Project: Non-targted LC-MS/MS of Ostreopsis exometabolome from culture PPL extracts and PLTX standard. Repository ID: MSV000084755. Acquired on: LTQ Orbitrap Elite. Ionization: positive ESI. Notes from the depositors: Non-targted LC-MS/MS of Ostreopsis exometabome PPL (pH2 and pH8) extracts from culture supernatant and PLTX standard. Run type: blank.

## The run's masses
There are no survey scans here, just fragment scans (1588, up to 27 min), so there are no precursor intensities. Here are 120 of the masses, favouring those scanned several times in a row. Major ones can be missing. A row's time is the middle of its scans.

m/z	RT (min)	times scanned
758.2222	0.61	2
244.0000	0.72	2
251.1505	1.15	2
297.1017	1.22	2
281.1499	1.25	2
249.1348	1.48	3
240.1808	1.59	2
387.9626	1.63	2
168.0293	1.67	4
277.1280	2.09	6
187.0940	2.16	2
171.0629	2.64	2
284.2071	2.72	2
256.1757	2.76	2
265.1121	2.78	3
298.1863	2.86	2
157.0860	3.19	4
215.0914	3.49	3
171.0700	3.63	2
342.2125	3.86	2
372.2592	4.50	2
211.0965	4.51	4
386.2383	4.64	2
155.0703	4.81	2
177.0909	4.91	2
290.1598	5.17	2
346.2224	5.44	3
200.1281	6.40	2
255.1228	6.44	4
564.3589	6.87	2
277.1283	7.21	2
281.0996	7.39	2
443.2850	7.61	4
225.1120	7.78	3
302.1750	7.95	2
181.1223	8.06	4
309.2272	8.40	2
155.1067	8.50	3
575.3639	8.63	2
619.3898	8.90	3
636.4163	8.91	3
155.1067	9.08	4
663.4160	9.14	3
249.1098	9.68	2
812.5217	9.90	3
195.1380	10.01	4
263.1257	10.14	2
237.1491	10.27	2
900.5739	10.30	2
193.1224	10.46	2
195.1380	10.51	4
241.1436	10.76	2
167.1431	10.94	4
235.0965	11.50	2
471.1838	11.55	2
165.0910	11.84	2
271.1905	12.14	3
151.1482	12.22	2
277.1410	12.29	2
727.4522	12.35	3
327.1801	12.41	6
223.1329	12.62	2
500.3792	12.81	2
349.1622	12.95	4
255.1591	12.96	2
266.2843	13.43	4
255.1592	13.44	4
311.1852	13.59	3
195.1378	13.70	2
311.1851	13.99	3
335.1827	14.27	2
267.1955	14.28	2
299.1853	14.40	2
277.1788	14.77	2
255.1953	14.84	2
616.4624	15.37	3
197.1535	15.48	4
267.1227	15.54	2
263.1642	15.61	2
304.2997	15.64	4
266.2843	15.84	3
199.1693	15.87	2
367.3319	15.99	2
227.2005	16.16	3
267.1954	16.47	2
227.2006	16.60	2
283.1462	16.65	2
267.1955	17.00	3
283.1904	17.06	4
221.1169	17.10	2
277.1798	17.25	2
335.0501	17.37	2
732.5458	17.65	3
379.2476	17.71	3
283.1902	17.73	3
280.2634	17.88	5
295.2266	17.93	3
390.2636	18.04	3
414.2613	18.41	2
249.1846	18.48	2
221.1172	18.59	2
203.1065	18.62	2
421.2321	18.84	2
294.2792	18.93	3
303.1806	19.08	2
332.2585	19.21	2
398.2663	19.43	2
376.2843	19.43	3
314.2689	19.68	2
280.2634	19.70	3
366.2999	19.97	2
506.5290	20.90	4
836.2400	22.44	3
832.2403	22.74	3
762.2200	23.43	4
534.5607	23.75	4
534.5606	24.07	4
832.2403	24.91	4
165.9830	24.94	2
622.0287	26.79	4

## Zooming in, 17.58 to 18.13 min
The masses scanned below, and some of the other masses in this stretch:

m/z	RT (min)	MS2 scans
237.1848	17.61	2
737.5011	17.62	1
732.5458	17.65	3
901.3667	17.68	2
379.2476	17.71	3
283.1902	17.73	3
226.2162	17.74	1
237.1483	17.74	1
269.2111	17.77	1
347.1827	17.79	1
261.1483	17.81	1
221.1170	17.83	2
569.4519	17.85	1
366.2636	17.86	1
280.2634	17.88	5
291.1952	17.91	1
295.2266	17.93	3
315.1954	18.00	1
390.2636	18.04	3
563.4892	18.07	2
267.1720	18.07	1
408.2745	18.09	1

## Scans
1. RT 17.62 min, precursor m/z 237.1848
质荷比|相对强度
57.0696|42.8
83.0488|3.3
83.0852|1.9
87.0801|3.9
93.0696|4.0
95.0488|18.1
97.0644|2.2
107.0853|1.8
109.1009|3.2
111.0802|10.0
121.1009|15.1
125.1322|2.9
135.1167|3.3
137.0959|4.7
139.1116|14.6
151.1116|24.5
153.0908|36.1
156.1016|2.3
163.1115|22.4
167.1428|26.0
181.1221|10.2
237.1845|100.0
Ion formula C15H25O2+; adduct and structure open. (p = 1.00).
Fragment ions:
m/z 57.0696 C4H9+ (loss of C11H16O2)
m/z 83.0488 C5H7O+ (loss of C10H18O)
m/z 83.0852 C6H11+ (loss of C9H14O2)
m/z 87.0801 C5H11O+ (loss of C10H14O)
m/z 93.0696 C7H9+ (loss of C8H16O2)
m/z 95.0488 C6H7O+ (loss of C9H18O)
m/z 97.0644 C6H9O+ (loss of C9H16O)
m/z 107.0853 C8H11+ (loss of C7H14O2)
m/z 109.1009 C8H13+ (loss of C7H12O2)
m/z 111.0802 C7H11O+ (loss of C8H14O)
m/z 121.1009 C9H13+ (loss of C6H12O2)
m/z 125.1322 C9H17+ (loss of C6H8O2)
m/z 135.1167 C10H15+ (loss of C5H10O2)
m/z 137.0959 C9H13O+ (loss of C6H12O)
m/z 139.1116 C9H15O+ (loss of C6H10O)
m/z 151.1116 C10H15O+ (loss of C5H10O)
m/z 153.0908 C9H13O2+ (loss of C6H12)
m/z 163.1115 C11H15O+ (loss of C4H10O)
m/z 167.1428 C11H19O+ (loss of C4H6O)
m/z 181.1221 C11H17O2+ (loss of C4H8)
m/z 237.1845 precursor

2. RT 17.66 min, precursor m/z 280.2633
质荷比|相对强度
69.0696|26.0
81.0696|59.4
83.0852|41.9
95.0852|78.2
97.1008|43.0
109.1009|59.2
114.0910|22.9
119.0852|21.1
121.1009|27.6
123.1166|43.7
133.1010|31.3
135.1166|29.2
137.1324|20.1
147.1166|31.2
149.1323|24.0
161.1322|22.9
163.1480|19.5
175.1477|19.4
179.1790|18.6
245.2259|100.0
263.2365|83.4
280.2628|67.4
Tentatively the lipid FA 18:2 amide (C18H33NO, [M+H]+). (p = 0.65).
Fragment ions:
m/z 69.0696 C5H9+
m/z 81.0696 C6H9+ (loss of C12H25NO)
m/z 83.0852 C6H11+ (loss of C12H23NO)
m/z 95.0852 C7H11+ (loss of C11H23NO)
m/z 97.1008 C7H13+ (loss of C11H21NO)
m/z 109.1009 C8H13+ (loss of C10H21NO)
m/z 114.0910 C6H12NO+ (loss of C12H22)
m/z 119.0852 C9H11+
m/z 121.1009 C9H13+ (loss of C9H21NO)
m/z 123.1166 C9H15+ (loss of C9H19NO)
m/z 133.1010 C10H13+
m/z 135.1166 C10H15+ (loss of C8H19NO)
m/z 137.1324 C10H17+ (loss of C8H17NO)
m/z 147.1166 C11H15+
m/z 149.1323 C11H17+ (loss of C7H17NO)
m/z 163.1480 C12H19+ (loss of C6H15NO)
m/z 179.1790 C13H23+ (loss of C5H11NO)
m/z 245.2259 C18H29+ (loss of H2O + NH3)
m/z 263.2365 C18H31O+ (loss of NH3)
m/z 280.2628 precursor

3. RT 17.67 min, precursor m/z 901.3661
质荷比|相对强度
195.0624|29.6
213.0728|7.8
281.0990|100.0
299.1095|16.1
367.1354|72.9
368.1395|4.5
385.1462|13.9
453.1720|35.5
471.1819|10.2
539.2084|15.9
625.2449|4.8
[M+Na]+ of C40H62O21, probably CC(O)CC(=O)OC(C)CC(=O)OC(C)CC(=O)OC(C)CC(=O)OC(C)CC(=O)OC(C)CC(=O)OC(C)CC(=O)OC(C)CC(=O)OC(C)CC(=O)OC(C)CC(=O)O. (p = 0.77). Likely class: Carboxylic acids and derivatives.
Ranked candidates for C40H62O21 [M+Na]+:
CC(O)CC(=O)OC(C)CC(=O)OC(C)CC(=O)OC(C)CC(=O)OC(C)CC(=O)OC(C)CC(=O)OC(C)CC(=O)OC(C)CC(=O)OC(C)CC(=O)OC(C)CC(=O)O (0.77)
not listed (0.23)
Fragment ions:
m/z 195.0624 C8H12NaO4+
m/z 213.0728 C8H14NaO5+
m/z 281.0990 C12H18NaO6+
m/z 299.1095 C12H20NaO7+
m/z 367.1354 C16H24NaO8+
m/z 385.1462 C16H26NaO9+
m/z 453.1720 C20H30NaO10+
m/z 471.1819 C20H32NaO11+
m/z 539.2084 C24H36NaO12+

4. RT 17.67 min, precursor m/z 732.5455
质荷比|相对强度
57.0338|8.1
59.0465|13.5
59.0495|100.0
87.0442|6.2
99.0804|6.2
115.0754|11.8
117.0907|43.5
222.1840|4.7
[M+NH4]+ of C36H74O13, probably PPG (12), CC(O)COC(C)COC(C)COC(C)COC(C)COC(C)COC(C)COC(C)COC(C)COC(C)COC(C)COC(C)CO. (p = 0.84). Likely class: Organooxygen compounds.
Ranked candidates for C36H74O13 [M+NH4]+:
PPG (12), CC(O)COC(C)COC(C)COC(C)COC(C)COC(C)COC(C)COC(C)COC(C)COC(C)COC(C)COC(C)CO (0.84)
not listed (0.16)
Fragment ions:
m/z 57.0338 C3H5O+
m/z 59.0495 C3H7O+
m/z 87.0442 C4H7O2+
m/z 99.0804 C6H11O+
m/z 115.0754 C6H11O2+
m/z 117.0907 C6H13O2+
m/z 222.1840 C14H24NO+

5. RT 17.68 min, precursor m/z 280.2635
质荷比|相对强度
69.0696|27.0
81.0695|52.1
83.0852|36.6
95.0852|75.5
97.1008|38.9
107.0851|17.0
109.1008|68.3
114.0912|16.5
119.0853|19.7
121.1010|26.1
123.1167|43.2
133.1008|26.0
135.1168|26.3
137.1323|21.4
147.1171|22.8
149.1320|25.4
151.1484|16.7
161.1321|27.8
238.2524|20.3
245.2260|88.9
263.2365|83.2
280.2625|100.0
Likely the lipid FA 18:2 amide (C18H33NO, [M+H]+). (p = 0.78).
Fragment ions:
m/z 69.0696 C5H9+
m/z 81.0695 C6H9+ (loss of C12H25NO)
m/z 83.0852 C6H11+ (loss of C12H23NO)
m/z 95.0852 C7H11+ (loss of C11H23NO)
m/z 97.1008 C7H13+ (loss of C11H21NO)
m/z 107.0851 C8H11+ (loss of C10H23NO)
m/z 109.1008 C8H13+ (loss of C10H21NO)
m/z 114.0912 C6H12NO+ (loss of C12H22)
m/z 119.0853 C9H11+
m/z 121.1010 C9H13+ (loss of C9H21NO)
m/z 123.1167 C9H15+ (loss of C9H19NO)
m/z 133.1008 C10H13+
m/z 135.1168 C10H15+ (loss of C8H19NO)
m/z 137.1323 C10H17+ (loss of C8H17NO)
m/z 147.1171 C11H15+
m/z 149.1320 C11H17+ (loss of C7H17NO)
m/z 151.1484 C11H19+ (loss of C7H15NO)
m/z 238.2524 C16H32N+ (loss of C2H2O)
m/z 245.2260 C18H29+ (loss of H2O + NH3)
m/z 263.2365 C18H31O+ (loss of NH3)
m/z 280.2625 precursor

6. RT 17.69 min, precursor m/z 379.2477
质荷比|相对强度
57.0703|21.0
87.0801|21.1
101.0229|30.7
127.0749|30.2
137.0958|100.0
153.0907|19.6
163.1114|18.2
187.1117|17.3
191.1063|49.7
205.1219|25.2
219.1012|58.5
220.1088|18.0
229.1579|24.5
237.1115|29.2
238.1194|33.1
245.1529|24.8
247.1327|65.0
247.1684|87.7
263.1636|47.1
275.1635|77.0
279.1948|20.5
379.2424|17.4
Likely formula C22H34O5 ([M+H]+, ion C22H35O5+). (p = 0.82).
Fragment ions:
m/z 57.0703 C4H9+
m/z 87.0801 C5H11O+
m/z 101.0229 C4H5O3+
m/z 127.0749 C7H11O2+
m/z 137.0958 C9H13O+
m/z 153.0907 C9H13O2+
m/z 163.1114 C11H15O+
m/z 187.1117 C13H15O+ (loss of C9H20O4)
m/z 191.1063 C12H15O2+ (loss of C10H20O3)
m/z 205.1219 C13H17O2+ (loss of C9H18O3)
m/z 219.1012 C13H15O3+ (loss of C9H20O2)
m/z 220.1088 C13H16O3+•
m/z 229.1579 C16H21O+ (loss of C6H14O4)
m/z 237.1115 C13H17O4+ (loss of C9H18O)
m/z 238.1194 C13H18O4+•
m/z 245.1529 C16H21O2+ (loss of C6H14O3)
m/z 247.1327 C15H19O3+ (loss of C7H16O2)
m/z 247.1684 C16H23O2+ (loss of C6H12O3)
m/z 263.1636 C16H23O3+ (loss of C6H12O2)
m/z 275.1635 C17H23O3+ (loss of C5H12O2)
m/z 279.1948 C17H27O3+ (loss of C5H8O2)

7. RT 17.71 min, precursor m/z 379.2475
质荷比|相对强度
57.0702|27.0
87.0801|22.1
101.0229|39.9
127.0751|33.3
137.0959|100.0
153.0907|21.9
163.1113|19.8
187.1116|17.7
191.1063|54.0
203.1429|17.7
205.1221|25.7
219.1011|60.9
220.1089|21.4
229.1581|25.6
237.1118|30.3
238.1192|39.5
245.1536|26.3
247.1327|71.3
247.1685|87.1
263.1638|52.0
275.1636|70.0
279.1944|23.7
Ion formula C22H35O5+; adduct and structure open. (p = 0.97).
Fragment ions:
m/z 57.0702 C4H9+
m/z 87.0801 C5H11O+
m/z 101.0229 C4H5O3+
m/z 127.0751 C7H11O2+
m/z 137.0959 C9H13O+
m/z 153.0907 C9H13O2+
m/z 163.1113 C11H15O+
m/z 187.1116 C13H15O+ (loss of C9H20O4)
m/z 191.1063 C12H15O2+ (loss of C10H20O3)
m/z 203.1429 C14H19O+ (loss of C8H16O4)
m/z 205.1221 C13H17O2+ (loss of C9H18O3)
m/z 219.1011 C13H15O3+ (loss of C9H20O2)
m/z 220.1089 C13H16O3+•
m/z 229.1581 C16H21O+ (loss of C6H14O4)
m/z 237.1118 C13H17O4+ (loss of C9H18O)
m/z 238.1192 C13H18O4+•
m/z 245.1536 C16H21O2+ (loss of C6H14O3)
m/z 247.1327 C15H19O3+ (loss of C7H16O2)
m/z 247.1685 C16H23O2+ (loss of C6H12O3)
m/z 263.1638 C16H23O3+ (loss of C6H12O2)
m/z 275.1636 C17H23O3+ (loss of C5H12O2)
m/z 279.1944 C17H27O3+ (loss of C5H8O2)

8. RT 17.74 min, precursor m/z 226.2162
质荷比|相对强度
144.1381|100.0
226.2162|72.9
Likely formula C14H27NO ([M+H]+, ion C14H28NO+). (p = 0.99).
Ranked candidates for C14H27NO [M+H]+:
N-cyclohexyloctanamide, CCCCCCCC(=O)NC1CCCCC1 (0.43)
not listed (0.57)
Fragment ions:
m/z 144.1381 C8H18NO+ (loss of C6H10)
m/z 226.2162 precursor

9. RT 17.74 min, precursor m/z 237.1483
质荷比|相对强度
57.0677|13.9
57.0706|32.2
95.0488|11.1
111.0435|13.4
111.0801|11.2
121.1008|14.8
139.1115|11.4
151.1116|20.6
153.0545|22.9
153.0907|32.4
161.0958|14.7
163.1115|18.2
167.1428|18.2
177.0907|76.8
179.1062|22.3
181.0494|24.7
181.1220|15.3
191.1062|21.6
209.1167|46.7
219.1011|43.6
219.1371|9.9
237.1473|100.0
Ion formula C14H21O3+; adduct and structure open. (p = 0.98).
Fragment ions:
m/z 57.0706 C4H9+ (loss of C10H12O3)
m/z 95.0488 C6H7O+ (loss of C8H14O2)
m/z 111.0435 C6H7O2+ (loss of C8H14O)
m/z 111.0801 C7H11O+ (loss of C7H10O2)
m/z 121.1008 C9H13+ (loss of C5H8O3)
m/z 139.1115 C9H15O+ (loss of C5H6O2)
m/z 151.1116 C10H15O+ (loss of C4H6O2)
m/z 153.0545 C8H9O3+ (loss of C6H12)
m/z 153.0907 C9H13O2+ (loss of C5H8O)
m/z 161.0958 C11H13O+ (loss of C3H8O2)
m/z 163.1115 C11H15O+ (loss of C3H6O2)
m/z 167.1428 C11H19O+ (loss of C3H2O2)
m/z 177.0907 C11H13O2+ (loss of C3H8O)
m/z 179.1062 C11H15O2+ (loss of C3H6O)
m/z 181.1220 C11H17O2+ (loss of C3H4O)
m/z 191.1062 C12H15O2+ (loss of C2H6O)
m/z 209.1167 C12H17O3+ (loss of C2H4)
m/z 219.1371 C14H19O2+ (loss of H2O)
m/z 237.1473 precursor

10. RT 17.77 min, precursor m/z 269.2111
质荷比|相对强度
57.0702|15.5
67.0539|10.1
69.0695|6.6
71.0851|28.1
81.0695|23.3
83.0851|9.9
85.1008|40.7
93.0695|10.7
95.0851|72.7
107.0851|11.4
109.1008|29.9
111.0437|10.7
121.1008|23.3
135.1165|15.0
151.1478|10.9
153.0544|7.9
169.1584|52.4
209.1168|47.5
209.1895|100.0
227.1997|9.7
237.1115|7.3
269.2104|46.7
Ion formula C16H29O3+; adduct and structure open. (p = 1.00).
Fragment ions:
m/z 57.0702 C4H9+
m/z 67.0539 C5H7+
m/z 69.0695 C5H9+
m/z 71.0851 C5H11+ (loss of C11H18O3)
m/z 81.0695 C6H9+ (loss of C10H20O3)
m/z 83.0851 C6H11+ (loss of C10H18O3)
m/z 85.1008 C6H13+ (loss of C10H16O3)
m/z 93.0695 C7H9+ (loss of C9H20O3)
m/z 95.0851 C7H11+ (loss of C9H18O3)
m/z 107.0851 C8H11+ (loss of C8H18O3)
m/z 109.1008 C8H13+ (loss of C8H16O3)
m/z 111.0437 C6H7O2+ (loss of C10H22O)
m/z 121.1008 C9H13+ (loss of C7H16O3)
m/z 135.1165 C10H15+ (loss of C6H14O3)
m/z 151.1478 C11H19+ (loss of C5H10O3)
m/z 169.1584 C11H21O+ (loss of C5H8O2)
m/z 209.1895 C14H25O+ (loss of C2H4O2)
m/z 227.1997 C14H27O2+ (loss of C2H2O)
m/z 269.2104 precursor

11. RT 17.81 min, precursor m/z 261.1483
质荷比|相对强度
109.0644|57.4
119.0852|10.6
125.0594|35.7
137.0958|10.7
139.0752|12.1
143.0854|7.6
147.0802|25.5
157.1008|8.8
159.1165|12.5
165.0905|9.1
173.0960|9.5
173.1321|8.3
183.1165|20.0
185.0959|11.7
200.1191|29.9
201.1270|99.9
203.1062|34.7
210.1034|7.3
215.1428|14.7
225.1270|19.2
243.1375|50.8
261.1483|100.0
Ion formula C16H21O3+; adduct and structure open. (p = 0.99).
Fragment ions:
m/z 109.0644 C7H9O+ (loss of C9H12O2)
m/z 119.0852 C9H11+ (loss of C7H10O3)
m/z 125.0594 C7H9O2+ (loss of C9H12O)
m/z 137.0958 C9H13O+ (loss of C7H8O2)
m/z 139.0752 C8H11O2+ (loss of C8H10O)
m/z 143.0854 C11H11+ (loss of C5H10O3)
m/z 147.0802 C10H11O+ (loss of C6H10O2)
m/z 157.1008 C12H13+ (loss of C4H8O3)
m/z 159.1165 C12H15+ (loss of C4H6O3)
m/z 165.0905 C10H13O2+ (loss of C6H8O)
m/z 173.0960 C12H13O+ (loss of C4H8O2)
m/z 173.1321 C13H17+ (loss of C3H4O3)
m/z 183.1165 C14H15+ (loss of C2H6O3)
m/z 185.0959 C13H13O+ (loss of C3H8O2)
m/z 200.1191 C14H16O+•
m/z 201.1270 C14H17O+ (loss of C2H4O2)
m/z 203.1062 C13H15O2+ (loss of C3H6O)
m/z 215.1428 C15H19O+ (loss of CH2O2)
m/z 225.1270 C16H17O+ (loss of 2 H2O)
m/z 243.1375 C16H19O2+ (loss of H2O)
m/z 261.1483 precursor

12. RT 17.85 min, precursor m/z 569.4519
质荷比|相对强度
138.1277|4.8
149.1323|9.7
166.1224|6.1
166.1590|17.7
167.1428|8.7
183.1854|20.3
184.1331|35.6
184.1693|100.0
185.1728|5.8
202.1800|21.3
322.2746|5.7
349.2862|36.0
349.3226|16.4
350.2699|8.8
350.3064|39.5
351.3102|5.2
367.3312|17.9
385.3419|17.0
Best ion formula, uncertain: C32H61N2O6+. (p = 0.86).
Ranked candidates for C32H60N2O6 [M+H]+:
O=C(O)CCCCCCCCCCNC(=O)CCCCCCCCC(=O)NCCCCCCCCCCC(=O)O (0.19)
CC(C)C1CC(OC(=O)CCCCCCCCC(=O)OC2CC(C(C)C)N(O)C(C(C)C)C2)CC(C(C)C)N1O (0.05)
not listed (0.76)
Fragment ions:
m/z 138.1277 C9H16N+
m/z 149.1323 C11H17+
m/z 166.1224 C10H16NO+
m/z 166.1590 C11H20N+
m/z 167.1428 C11H19O+
m/z 183.1854 C11H23N2+
m/z 184.1331 C10H18NO2+
m/z 184.1693 C11H22NO+
m/z 202.1800 C11H24NO2+
m/z 322.2746 C20H36NO2+
m/z 367.3312 C22H43N2O2+
m/z 385.3419 C22H45N2O3+ (loss of C10H16O3)

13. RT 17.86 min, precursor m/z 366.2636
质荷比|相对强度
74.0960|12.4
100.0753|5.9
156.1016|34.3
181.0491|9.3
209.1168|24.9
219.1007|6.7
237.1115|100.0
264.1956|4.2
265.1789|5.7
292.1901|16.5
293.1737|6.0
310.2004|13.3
Likely formula C21H35NO4 ([M+H]+, ion C21H36NO4+). (p = 0.82).
Fragment ions:
m/z 74.0960 C4H12N+
m/z 100.0753 C5H10NO+
m/z 156.1016 C8H14NO2+
m/z 181.0491 C9H9O4+ (loss of C12H27N)
m/z 209.1168 C12H17O3+ (loss of C9H19NO)
m/z 237.1115 C13H17O4+ (loss of C8H19N)
m/z 264.1956 C16H26NO2+ (loss of C5H10O2)
m/z 265.1789 C16H25O3+ (loss of C5H11NO)
m/z 292.1901 C17H26NO3+ (loss of C4H10O)
m/z 293.1737 C17H25O4+ (loss of C4H11N)
m/z 310.2004 C17H28NO4+ (loss of C4H8)

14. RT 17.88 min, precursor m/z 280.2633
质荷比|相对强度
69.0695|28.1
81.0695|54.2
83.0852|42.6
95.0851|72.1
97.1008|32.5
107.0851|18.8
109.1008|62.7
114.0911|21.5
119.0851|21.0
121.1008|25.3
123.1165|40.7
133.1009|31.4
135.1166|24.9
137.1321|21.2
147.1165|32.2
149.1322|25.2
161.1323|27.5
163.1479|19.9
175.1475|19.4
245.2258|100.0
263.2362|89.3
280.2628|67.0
Likely the lipid FA 18:2 amide (C18H33NO, [M+H]+). (p = 0.78).
Fragment ions:
m/z 69.0695 C5H9+
m/z 81.0695 C6H9+ (loss of C12H25NO)
m/z 83.0852 C6H11+ (loss of C12H23NO)
m/z 95.0851 C7H11+ (loss of C11H23NO)
m/z 97.1008 C7H13+ (loss of C11H21NO)
m/z 107.0851 C8H11+ (loss of C10H23NO)
m/z 109.1008 C8H13+ (loss of C10H21NO)
m/z 114.0911 C6H12NO+ (loss of C12H22)
m/z 119.0851 C9H11+
m/z 121.1008 C9H13+ (loss of C9H21NO)
m/z 123.1165 C9H15+ (loss of C9H19NO)
m/z 133.1009 C10H13+
m/z 135.1166 C10H15+ (loss of C8H19NO)
m/z 137.1321 C10H17+ (loss of C8H17NO)
m/z 147.1165 C11H15+
m/z 149.1322 C11H17+ (loss of C7H17NO)
m/z 163.1479 C12H19+ (loss of C6H15NO)
m/z 245.2258 C18H29+ (loss of H2O + NH3)
m/z 263.2362 C18H31O+ (loss of NH3)
m/z 280.2628 precursor

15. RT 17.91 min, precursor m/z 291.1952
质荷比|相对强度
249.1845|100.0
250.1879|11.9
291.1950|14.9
Ion formula C18H27O3+; adduct and structure open. (p = 0.99).
Fragment ions:
m/z 249.1845 C16H25O2+ (loss of C2H2O)
m/z 291.1950 precursor

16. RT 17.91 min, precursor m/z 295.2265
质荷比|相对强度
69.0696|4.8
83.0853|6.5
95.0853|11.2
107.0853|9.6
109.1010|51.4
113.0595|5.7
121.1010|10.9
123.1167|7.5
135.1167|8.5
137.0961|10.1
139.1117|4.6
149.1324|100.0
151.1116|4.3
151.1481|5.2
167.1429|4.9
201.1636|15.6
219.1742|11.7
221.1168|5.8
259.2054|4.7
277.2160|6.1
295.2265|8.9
Ion formula C18H31O3+; adduct and structure open. (p = 0.99).
Fragment ions:
m/z 69.0696 C5H9+
m/z 83.0853 C6H11+
m/z 95.0853 C7H11+
m/z 107.0853 C8H11+ (loss of C10H20O3)
m/z 109.1010 C8H13+ (loss of C10H18O3)
m/z 113.0595 C6H9O2+ (loss of C12H22O)
m/z 121.1010 C9H13+ (loss of C9H18O3)
m/z 123.1167 C9H15+ (loss of C9H16O3)
m/z 135.1167 C10H15+ (loss of C8H16O3)
m/z 137.0961 C9H13O+ (loss of C9H18O2)
m/z 139.1117 C9H15O+ (loss of C9H16O2)
m/z 149.1324 C11H17+ (loss of C7H14O3)
m/z 151.1116 C10H15O+ (loss of C8H16O2)
m/z 151.1481 C11H19+ (loss of C7H12O3)
m/z 167.1429 C11H19O+ (loss of C7H12O2)
m/z 201.1636 C15H21+
m/z 219.1742 C15H23O+ (loss of C3H8O2)
m/z 259.2054 C18H27O+ (loss of 2 H2O)
m/z 277.2160 C18H29O2+ (loss of H2O)
m/z 295.2265 precursor

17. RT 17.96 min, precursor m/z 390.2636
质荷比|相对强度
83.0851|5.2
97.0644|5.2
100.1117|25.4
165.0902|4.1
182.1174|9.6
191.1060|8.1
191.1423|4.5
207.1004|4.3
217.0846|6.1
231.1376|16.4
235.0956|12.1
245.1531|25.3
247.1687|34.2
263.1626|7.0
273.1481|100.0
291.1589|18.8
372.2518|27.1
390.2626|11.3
Likely formula C23H35NO4 ([M+H]+, ion C23H36NO4+). (p = 0.84).
Fragment ions:
m/z 83.0851 C6H11+
m/z 97.0644 C6H9O+
m/z 100.1117 C6H14N+
m/z 165.0902 C10H13O2+
m/z 182.1174 C10H16NO2+
m/z 191.1060 C12H15O2+ (loss of C11H21NO2)
m/z 191.1423 C13H19O+ (loss of C10H17NO3)
m/z 207.1004 C12H15O3+ (loss of C11H21NO)
m/z 217.0846 C13H13O3+ (loss of C10H23NO)
m/z 231.1376 C15H19O2+ (loss of C8H17NO2)
m/z 235.0956 C13H15O4+ (loss of C10H21N)
m/z 245.1531 C16H21O2+ (loss of C7H15NO2)
m/z 247.1687 C16H23O2+ (loss of C7H13NO2)
m/z 263.1626 C16H23O3+ (loss of C7H13NO)
m/z 273.1481 C17H21O3+ (loss of C6H15NO)
m/z 291.1589 C17H23O4+ (loss of C6H13N)
m/z 372.2518 C23H34NO3+ (loss of H2O)
m/z 390.2626 precursor

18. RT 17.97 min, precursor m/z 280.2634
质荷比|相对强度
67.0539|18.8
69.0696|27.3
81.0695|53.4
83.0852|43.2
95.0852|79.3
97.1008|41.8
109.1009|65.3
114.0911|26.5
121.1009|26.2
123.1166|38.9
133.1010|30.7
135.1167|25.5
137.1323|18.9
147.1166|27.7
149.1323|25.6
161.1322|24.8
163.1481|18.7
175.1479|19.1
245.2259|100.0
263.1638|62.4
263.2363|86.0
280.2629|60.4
Likely the lipid FA 18:2 amide (C18H33NO, [M+H]+). (p = 0.77).
Fragment ions:
m/z 67.0539 C5H7+
m/z 69.0696 C5H9+
m/z 81.0695 C6H9+ (loss of C12H25NO)
m/z 83.0852 C6H11+ (loss of C12H23NO)
m/z 95.0852 C7H11+ (loss of C11H23NO)
m/z 97.1008 C7H13+ (loss of C11H21NO)
m/z 109.1009 C8H13+ (loss of C10H21NO)
m/z 114.0911 C6H12NO+ (loss of C12H22)
m/z 121.1009 C9H13+ (loss of C9H21NO)
m/z 123.1166 C9H15+ (loss of C9H19NO)
m/z 133.1010 C10H13+
m/z 135.1167 C10H15+ (loss of C8H19NO)
m/z 137.1323 C10H17+ (loss of C8H17NO)
m/z 147.1166 C11H15+
m/z 149.1323 C11H17+ (loss of C7H17NO)
m/z 163.1481 C12H19+ (loss of C6H15NO)
m/z 245.2259 C18H29+ (loss of H2O + NH3)
m/z 263.2363 C18H31O+ (loss of NH3)
m/z 280.2629 precursor

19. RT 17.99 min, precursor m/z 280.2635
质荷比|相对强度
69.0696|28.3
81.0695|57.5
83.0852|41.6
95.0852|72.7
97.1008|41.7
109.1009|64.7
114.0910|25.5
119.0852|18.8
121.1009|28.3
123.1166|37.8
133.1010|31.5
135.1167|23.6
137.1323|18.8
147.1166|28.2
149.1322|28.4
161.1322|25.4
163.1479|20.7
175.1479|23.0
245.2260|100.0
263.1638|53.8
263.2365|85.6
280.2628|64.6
Likely the lipid FA 18:2 amide (C18H33NO, [M+H]+). (p = 0.78).
Fragment ions:
m/z 69.0696 C5H9+
m/z 81.0695 C6H9+ (loss of C12H25NO)
m/z 83.0852 C6H11+ (loss of C12H23NO)
m/z 95.0852 C7H11+ (loss of C11H23NO)
m/z 97.1008 C7H13+ (loss of C11H21NO)
m/z 109.1009 C8H13+ (loss of C10H21NO)
m/z 114.0910 C6H12NO+ (loss of C12H22)
m/z 119.0852 C9H11+
m/z 121.1009 C9H13+ (loss of C9H21NO)
m/z 123.1166 C9H15+ (loss of C9H19NO)
m/z 133.1010 C10H13+
m/z 135.1167 C10H15+ (loss of C8H19NO)
m/z 137.1323 C10H17+ (loss of C8H17NO)
m/z 147.1166 C11H15+
m/z 149.1322 C11H17+ (loss of C7H17NO)
m/z 163.1479 C12H19+ (loss of C6H15NO)
m/z 245.2260 C18H29+ (loss of H2O + NH3)
m/z 263.2365 C18H31O+ (loss of NH3)
m/z 280.2628 precursor

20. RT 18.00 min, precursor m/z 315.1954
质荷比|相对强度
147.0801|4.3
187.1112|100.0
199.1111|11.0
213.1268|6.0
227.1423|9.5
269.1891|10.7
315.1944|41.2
Level 2: 1,4a-dimethyl-9-oxo-7-propan-2-yl-3,4,10,10a-tetrahydro-2H-phenanthrene-1-carboxylic acid | C20H26O3 | [M+H]+ | CC(C)c1ccc2c(c1)C(=O)CC1C(C)(C(=O)O)CCCC21C. Compound class: Lipids and lipid-like molecules > Prenol lipids.
Fragment ions:
m/z 147.0801 C10H11O+ (loss of C10H16O2)
m/z 187.1112 C13H15O+ (loss of C7H12O2)
m/z 199.1111 C14H15O+ (loss of C6H12O2)
m/z 213.1268 C15H17O+ (loss of C5H10O2)
m/z 227.1423 C16H19O+ (loss of C4H8O2)
m/z 269.1891 C19H25O+ (loss of CH2O2)
m/z 315.1944 precursor

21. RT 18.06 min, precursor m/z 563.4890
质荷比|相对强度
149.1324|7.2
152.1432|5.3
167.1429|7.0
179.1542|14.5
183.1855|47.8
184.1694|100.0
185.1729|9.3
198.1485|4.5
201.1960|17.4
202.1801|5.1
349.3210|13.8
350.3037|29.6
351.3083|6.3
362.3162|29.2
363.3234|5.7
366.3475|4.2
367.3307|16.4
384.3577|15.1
By mass alone: 167.1429 C11H19O+, 152.1432 C10H18N+, 149.1324 C11H17+. Formula candidates: C33H63N4O3+, score 0.26. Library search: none.

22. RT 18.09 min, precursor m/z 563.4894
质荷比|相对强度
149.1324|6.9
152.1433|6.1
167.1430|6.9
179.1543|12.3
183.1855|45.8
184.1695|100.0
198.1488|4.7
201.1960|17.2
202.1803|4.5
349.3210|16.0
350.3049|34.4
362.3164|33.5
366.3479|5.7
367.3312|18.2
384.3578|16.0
Level 4: C33H62N4O3 | [M+H]+.
Fragment ions:
m/z 149.1324 C11H17+
m/z 152.1433 C10H18N+
m/z 167.1430 C11H19O+
m/z 179.1543 C11H19N2+
m/z 183.1855 C11H23N2+
m/z 184.1695 C11H22NO+
m/z 198.1488 C11H20NO2+
m/z 201.1960 C11H25N2O+
m/z 202.1803 C11H24NO2+
m/z 349.3210 C22H41N2O+
m/z 350.3049 C22H40NO2+
m/z 362.3164 C22H40N3O+
m/z 366.3479 C22H44N3O+ (loss of C11H19NO2)
m/z 367.3312 C22H43N2O2+ (loss of C11H20N2O)
m/z 384.3578 C22H46N3O2+ (loss of C11H17NO)

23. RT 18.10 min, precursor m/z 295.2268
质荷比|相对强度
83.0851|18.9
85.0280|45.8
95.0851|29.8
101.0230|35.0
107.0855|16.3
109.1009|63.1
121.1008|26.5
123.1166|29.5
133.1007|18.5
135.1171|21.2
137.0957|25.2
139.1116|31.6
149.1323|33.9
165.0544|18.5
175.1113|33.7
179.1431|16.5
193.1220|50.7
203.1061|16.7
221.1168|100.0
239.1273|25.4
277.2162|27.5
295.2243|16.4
Ion formula C18H31O3+; adduct and structure open. This scan alone may not settle the call. (p = 0.97).
Fragment ions:
m/z 83.0851 C6H11+
m/z 85.0280 C4H5O2+
m/z 95.0851 C7H11+
m/z 101.0230 C4H5O3+ (loss of C14H26)
m/z 107.0855 C8H11+ (loss of C10H20O3)
m/z 109.1009 C8H13+ (loss of C10H18O3)
m/z 121.1008 C9H13+ (loss of C9H18O3)
m/z 123.1166 C9H15+ (loss of C9H16O3)
m/z 133.1007 C10H13+ (loss of C8H18O3)
m/z 135.1171 C10H15+ (loss of C8H16O3)
m/z 137.0957 C9H13O+ (loss of C9H18O2)
m/z 139.1116 C9H15O+ (loss of C9H16O2)
m/z 149.1323 C11H17+ (loss of C7H14O3)
m/z 179.1431 C12H19O+ (loss of C6H12O2)
m/z 193.1220 C12H17O2+ (loss of C6H14O)
m/z 277.2162 C18H29O2+ (loss of H2O)
m/z 295.2243 precursor

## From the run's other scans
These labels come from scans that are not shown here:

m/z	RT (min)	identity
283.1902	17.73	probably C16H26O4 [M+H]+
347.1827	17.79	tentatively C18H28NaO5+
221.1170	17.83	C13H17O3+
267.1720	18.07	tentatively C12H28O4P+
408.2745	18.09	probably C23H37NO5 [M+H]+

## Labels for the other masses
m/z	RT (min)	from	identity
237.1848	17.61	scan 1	C15H25O2+
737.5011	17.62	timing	probably [M+Na]+ of the molecule that gives 732.5458 (likely PPG (12)), usually a lab contaminant
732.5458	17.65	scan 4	likely PPG (12), C36H74O13 [M+NH4]+, usually a lab contaminant
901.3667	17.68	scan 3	likely CC(O)CC(=O)OC(C)CC(=O)OC(C)CC(=O)OC(C)CC(=O)OC(C)CC(=O)OC(C)CC(=O)OC(C)CC(=O)OC(C)CC(=O)OC(C)CC(=O)OC(C)CC(=O)O, C40H62O21 [M+Na]+
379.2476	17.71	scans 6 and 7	probably C22H34O5 [M+H]+
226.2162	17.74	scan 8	probably C14H27NO [M+H]+
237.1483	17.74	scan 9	C14H21O3+
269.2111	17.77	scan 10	C16H29O3+
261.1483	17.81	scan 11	C16H21O3+
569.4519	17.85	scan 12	tentatively C32H61N2O6+
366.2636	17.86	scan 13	probably C21H35NO4 [M+H]+
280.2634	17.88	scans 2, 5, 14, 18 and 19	likely FA 18:2 amide, C18H33NO [M+H]+
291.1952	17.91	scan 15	C18H27O3+
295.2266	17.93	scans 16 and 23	C18H31O3+
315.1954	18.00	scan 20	putatively 1,4a-dimethyl-9-oxo-7-propan-2-yl-3,4,10,10a-tetrahydro-2H-phenanthrene-1-carboxylic acid, C20H26O3 [M+H]+
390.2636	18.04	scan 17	probably C23H35NO4 [M+H]+
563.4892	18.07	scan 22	probably C33H62N4O3 [M+H]+

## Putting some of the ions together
- At 17.65 min, 2 masses probably come from one molecule, likely PPG (12) (C36H74O13), usually a lab contaminant: 732.5458 [M+NH4]+ and 737.5011 [M+Na]+.